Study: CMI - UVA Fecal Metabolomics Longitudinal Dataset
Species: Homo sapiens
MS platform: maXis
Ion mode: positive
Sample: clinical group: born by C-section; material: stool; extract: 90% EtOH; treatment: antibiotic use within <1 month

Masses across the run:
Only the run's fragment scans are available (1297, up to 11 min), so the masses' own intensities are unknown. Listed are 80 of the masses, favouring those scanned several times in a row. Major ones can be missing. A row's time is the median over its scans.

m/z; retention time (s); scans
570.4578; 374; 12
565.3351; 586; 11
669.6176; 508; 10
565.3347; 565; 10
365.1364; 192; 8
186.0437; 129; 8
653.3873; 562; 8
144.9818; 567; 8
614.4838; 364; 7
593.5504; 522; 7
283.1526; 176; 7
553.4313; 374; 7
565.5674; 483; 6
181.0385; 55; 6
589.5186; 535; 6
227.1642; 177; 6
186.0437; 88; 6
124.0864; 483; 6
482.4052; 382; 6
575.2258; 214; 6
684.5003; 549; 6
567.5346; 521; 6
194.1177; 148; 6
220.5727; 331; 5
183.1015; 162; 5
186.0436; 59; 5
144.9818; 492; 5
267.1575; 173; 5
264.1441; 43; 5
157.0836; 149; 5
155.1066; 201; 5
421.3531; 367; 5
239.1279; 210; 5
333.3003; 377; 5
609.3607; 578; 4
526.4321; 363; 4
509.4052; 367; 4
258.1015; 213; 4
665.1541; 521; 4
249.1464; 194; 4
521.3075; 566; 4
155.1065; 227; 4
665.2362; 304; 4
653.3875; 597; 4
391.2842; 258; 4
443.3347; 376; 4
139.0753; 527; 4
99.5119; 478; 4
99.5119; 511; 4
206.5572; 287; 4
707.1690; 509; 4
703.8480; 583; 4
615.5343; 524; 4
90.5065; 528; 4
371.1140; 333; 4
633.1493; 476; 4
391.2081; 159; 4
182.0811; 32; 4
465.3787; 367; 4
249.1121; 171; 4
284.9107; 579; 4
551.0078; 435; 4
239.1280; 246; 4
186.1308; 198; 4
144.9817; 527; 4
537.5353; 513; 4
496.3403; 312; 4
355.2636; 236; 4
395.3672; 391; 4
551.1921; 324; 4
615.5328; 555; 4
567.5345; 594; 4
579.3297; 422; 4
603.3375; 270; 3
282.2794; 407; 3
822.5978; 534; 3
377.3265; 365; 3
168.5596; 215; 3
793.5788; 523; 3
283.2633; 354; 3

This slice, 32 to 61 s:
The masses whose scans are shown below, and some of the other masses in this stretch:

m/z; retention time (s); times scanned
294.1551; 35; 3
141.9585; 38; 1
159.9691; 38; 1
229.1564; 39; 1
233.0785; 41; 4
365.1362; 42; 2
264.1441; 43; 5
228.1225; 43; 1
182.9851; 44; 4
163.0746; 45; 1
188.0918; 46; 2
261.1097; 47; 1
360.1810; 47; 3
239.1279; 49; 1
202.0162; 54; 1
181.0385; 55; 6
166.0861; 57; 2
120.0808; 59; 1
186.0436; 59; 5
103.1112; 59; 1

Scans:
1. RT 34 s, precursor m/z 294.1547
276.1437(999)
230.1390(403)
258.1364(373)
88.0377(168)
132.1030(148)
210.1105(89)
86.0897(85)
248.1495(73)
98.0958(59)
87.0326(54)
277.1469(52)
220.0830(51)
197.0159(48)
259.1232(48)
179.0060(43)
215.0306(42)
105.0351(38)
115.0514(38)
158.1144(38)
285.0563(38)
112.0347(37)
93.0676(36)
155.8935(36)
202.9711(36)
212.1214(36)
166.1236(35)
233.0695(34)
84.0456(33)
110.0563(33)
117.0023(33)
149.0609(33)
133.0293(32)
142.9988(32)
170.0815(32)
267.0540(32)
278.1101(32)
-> Fragment formulas: 276.1437 C12H22NO6+, 230.1390 C11H20NO4+, 132.1030 C6H14NO2+. C12H24NO7+; most likely C12H23NO7 as [M+H]+. No structure assigned.
Chance of each structure for C12H23NO7 [M+H]+: 7% CC(C)CC(NCC(=O)C(O)C(O)C(O)CO)C(=O)O; 4% CC(C)CC(NC(C=O)C(O)C(O)C(O)CO)C(=O)O; 89% not listed

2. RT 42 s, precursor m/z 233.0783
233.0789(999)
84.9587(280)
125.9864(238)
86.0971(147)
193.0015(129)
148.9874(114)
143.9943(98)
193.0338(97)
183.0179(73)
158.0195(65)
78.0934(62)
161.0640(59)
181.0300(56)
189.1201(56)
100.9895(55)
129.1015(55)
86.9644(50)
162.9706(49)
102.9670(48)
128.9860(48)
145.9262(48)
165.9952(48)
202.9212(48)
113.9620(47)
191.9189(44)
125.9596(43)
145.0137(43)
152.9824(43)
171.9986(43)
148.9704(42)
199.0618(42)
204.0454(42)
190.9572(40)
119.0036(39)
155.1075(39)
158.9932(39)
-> Small ions: 145.0137 C5H5O5+. Formula: undetermined. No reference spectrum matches.

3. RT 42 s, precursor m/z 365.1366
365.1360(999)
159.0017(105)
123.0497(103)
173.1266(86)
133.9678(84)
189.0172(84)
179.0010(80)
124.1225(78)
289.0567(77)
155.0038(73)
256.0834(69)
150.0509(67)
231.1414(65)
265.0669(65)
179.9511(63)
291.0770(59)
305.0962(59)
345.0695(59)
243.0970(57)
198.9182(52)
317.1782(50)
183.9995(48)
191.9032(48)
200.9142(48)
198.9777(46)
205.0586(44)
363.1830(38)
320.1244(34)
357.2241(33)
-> Composition C20H22NaO5+; not identified further. This ion alone may not settle the call.

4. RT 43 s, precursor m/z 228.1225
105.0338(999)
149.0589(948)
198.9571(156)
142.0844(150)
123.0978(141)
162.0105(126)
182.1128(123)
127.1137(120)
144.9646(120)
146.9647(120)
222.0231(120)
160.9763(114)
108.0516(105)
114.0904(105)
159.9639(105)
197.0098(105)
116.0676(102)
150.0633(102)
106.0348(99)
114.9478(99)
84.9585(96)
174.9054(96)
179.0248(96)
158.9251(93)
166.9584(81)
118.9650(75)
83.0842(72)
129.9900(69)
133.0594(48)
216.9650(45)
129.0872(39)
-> Fragment formulas: 149.0589 C9H9O2+, 105.0338 C7H5O+. Best ion formula, uncertain: C11H18NO4+.
Chance of each structure for C11H14O4 [M+NH4]+: 10% 2-(2-Hydroxyethoxy)ethyl benzoate, O=C(OCCOCCO)c1ccccc1; 90% not listed

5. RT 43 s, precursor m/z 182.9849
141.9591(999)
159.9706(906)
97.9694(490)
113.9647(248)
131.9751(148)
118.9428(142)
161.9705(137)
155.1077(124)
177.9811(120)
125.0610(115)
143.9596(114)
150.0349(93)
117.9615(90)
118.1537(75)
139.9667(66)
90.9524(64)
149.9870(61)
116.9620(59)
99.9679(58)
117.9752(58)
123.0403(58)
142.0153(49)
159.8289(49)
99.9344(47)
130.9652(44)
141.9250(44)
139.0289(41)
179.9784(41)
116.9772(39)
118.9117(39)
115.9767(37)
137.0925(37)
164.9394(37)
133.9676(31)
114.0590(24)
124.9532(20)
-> Reads as inorganic or metal-containing ion.

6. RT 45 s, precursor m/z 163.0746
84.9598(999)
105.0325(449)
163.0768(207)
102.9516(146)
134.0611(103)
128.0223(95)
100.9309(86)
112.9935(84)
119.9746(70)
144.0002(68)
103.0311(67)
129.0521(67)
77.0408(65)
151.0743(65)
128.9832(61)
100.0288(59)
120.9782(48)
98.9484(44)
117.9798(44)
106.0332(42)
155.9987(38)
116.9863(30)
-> Composition C10H11O2+; not identified further. May be an in-source fragment. Much of the strong signal is not assigned to this ion.

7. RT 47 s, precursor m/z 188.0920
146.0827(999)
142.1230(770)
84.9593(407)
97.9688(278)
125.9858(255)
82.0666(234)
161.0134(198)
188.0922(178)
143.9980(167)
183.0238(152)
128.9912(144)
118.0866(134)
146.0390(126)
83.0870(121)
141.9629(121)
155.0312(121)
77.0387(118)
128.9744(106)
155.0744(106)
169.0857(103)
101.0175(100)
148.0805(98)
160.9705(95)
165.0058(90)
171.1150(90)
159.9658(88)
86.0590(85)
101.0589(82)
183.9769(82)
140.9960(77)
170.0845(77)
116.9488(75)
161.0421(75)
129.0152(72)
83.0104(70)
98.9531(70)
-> Peaks explained: 118.0866 C5H12NO2+, 77.0387 C6H5+. C8H14NO4+; most likely C8H13NO4 as [M+H]+. No structure assigned. Much of the strong signal is not assigned to this ion.

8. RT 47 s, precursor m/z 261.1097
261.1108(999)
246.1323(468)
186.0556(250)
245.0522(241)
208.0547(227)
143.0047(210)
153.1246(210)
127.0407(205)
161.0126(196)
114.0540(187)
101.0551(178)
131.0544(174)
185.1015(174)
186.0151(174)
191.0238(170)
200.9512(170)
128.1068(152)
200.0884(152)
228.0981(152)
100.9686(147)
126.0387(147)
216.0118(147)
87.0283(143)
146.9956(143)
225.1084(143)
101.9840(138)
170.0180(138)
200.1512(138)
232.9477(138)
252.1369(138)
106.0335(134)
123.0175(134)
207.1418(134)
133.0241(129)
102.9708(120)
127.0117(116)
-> Best ion formula, uncertain: C13H18NaO4+. This ion alone may not settle the call. Much of the strong signal is not assigned to this ion.

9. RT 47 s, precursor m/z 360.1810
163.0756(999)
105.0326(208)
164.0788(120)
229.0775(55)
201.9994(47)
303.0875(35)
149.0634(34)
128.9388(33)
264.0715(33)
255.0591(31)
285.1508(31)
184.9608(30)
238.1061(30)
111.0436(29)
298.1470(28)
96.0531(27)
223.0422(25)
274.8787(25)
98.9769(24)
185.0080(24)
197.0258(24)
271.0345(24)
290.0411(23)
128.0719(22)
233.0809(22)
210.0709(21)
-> [M+NH4]+ of C20H22O5; probably Di(propylene glycol) dibenzoate, CC(COCC(C)OC(=O)c1ccccc1)OC(=O)c1ccccc1 or a near isomer. Class: Benzene and substituted derivatives. This scan alone may not settle the call.
Chance of each structure for C20H22O5 [M+NH4]+: 46% Di(propylene glycol) dibenzoate, CC(COCC(C)OC(=O)c1ccccc1)OC(=O)c1ccccc1; 19% 2-(2-benzoyloxypropoxy)propyl benzoate, CC(COC(=O)c1ccccc1)OCC(C)OC(=O)c1ccccc1; 9% 2-(1-benzoyloxypropan-2-yloxy)propyl benzoate, CC(COC(=O)c1ccccc1)OC(C)COC(=O)c1ccccc1; 8% 3-(3-benzoyloxypropoxy)propyl benzoate, O=C(OCCCOCCCOC(=O)c1ccccc1)c1ccccc1; 18% not listed

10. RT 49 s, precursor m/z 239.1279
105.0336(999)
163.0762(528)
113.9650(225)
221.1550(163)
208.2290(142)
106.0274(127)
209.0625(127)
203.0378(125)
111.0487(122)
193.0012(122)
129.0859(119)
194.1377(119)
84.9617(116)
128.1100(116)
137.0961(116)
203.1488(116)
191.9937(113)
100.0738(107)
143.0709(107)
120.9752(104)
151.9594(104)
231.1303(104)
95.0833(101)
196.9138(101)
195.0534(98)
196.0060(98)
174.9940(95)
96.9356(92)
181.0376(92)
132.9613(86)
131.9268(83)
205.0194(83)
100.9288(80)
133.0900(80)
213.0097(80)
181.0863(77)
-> Fragments: 163.0762 C10H11O2+, 143.0709 C7H11O3+, 137.0961 C9H13O+, 105.0336 C7H5O+. Best ion formula, uncertain: C13H19O4+.

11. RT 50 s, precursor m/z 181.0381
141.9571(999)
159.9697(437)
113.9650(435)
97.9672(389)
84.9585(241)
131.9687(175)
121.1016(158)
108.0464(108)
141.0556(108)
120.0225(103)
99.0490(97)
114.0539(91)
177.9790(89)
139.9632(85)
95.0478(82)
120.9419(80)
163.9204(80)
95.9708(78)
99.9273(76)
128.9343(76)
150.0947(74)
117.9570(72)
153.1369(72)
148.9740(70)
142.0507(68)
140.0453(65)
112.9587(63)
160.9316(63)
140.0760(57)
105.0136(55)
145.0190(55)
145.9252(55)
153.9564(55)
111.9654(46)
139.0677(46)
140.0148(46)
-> Reads as inorganic or metal-containing ion.

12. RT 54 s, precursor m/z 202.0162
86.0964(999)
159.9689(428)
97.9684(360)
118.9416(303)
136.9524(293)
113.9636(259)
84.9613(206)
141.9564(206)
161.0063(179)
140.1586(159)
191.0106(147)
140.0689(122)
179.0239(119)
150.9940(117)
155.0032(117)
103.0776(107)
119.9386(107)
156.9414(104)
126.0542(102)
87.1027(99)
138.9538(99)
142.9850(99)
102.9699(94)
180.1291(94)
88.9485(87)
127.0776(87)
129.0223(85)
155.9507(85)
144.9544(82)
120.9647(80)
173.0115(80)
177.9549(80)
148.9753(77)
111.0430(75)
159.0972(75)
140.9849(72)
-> Losses from the precursor: C3H6 to 159.9689. Formula: undetermined. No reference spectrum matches.

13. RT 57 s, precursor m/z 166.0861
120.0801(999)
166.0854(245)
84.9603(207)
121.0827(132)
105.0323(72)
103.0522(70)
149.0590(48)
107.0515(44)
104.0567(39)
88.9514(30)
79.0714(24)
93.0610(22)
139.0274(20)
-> Losses from the precursor: CH2O2 to 120.0801. Composition C9H12NO2+; not identified further. This scan alone may not settle the call.
Chance of each structure: 21% Cinnamic acid, O=C(O)C=Cc1ccccc1 as [M+NH4]+; 4% Phenylalanine, NC(Cc1ccccc1)C(=O)O as [M+H]+; 75% not listed

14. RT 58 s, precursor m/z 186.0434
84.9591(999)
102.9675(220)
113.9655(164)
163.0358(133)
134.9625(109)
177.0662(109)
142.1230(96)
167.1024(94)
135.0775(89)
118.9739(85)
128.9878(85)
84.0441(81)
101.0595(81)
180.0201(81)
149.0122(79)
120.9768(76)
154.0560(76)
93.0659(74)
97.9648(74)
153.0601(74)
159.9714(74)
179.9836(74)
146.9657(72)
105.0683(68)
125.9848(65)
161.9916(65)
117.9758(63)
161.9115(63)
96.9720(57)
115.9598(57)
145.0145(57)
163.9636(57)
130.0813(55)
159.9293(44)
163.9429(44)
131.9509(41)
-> Reads as inorganic or metal-containing ion. This scan alone may not settle the call.

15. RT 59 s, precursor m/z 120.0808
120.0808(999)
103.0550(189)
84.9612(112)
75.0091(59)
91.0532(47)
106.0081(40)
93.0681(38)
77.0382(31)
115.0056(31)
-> Losses from the precursor: NH3 to 103.0550. Assigned ions: 103.0550 C8H7+, 91.0532 C7H7+. Composition C8H10N+; not identified further.

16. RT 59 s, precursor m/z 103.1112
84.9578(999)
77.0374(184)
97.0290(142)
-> Composition C6H15O+; not identified further. This scan alone may not settle the call. Much of the strong signal is not assigned to this ion.

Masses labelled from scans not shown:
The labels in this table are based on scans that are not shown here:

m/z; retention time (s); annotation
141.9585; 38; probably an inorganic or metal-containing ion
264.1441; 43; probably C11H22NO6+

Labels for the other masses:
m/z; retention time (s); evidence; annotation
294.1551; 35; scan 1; probably C12H23NO7 [M+H]+
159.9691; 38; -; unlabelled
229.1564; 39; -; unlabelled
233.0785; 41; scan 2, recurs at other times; unlabelled (perhaps background, or a peak's tail)
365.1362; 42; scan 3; probably C20H22NaO5+
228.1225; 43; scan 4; tentatively C11H18NO4+
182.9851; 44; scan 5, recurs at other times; probably an inorganic or metal-containing ion (perhaps background, or a peak's tail)
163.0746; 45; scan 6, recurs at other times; probably C10H11O2+ (the spectrum may be mixed) (perhaps background, or a peak's tail)
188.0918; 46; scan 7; probably C8H13NO4 [M+H]+ (the spectrum may be mixed)
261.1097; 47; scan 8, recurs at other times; tentatively C13H18NaO4+ (the spectrum may be mixed) (perhaps background, or a peak's tail)
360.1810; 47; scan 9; likely Di(propylene glycol) dibenzoate or an isomer, C20H22O5 [M+NH4]+, usually a lab contaminant
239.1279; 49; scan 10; tentatively C13H19O4+
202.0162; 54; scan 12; unlabelled
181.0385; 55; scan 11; probably an inorganic or metal-containing ion
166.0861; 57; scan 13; probably C9H12NO2+
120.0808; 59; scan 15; probably C8H10N+
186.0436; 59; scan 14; probably an inorganic or metal-containing ion
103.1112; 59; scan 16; probably C6H15O+ (the spectrum may be mixed)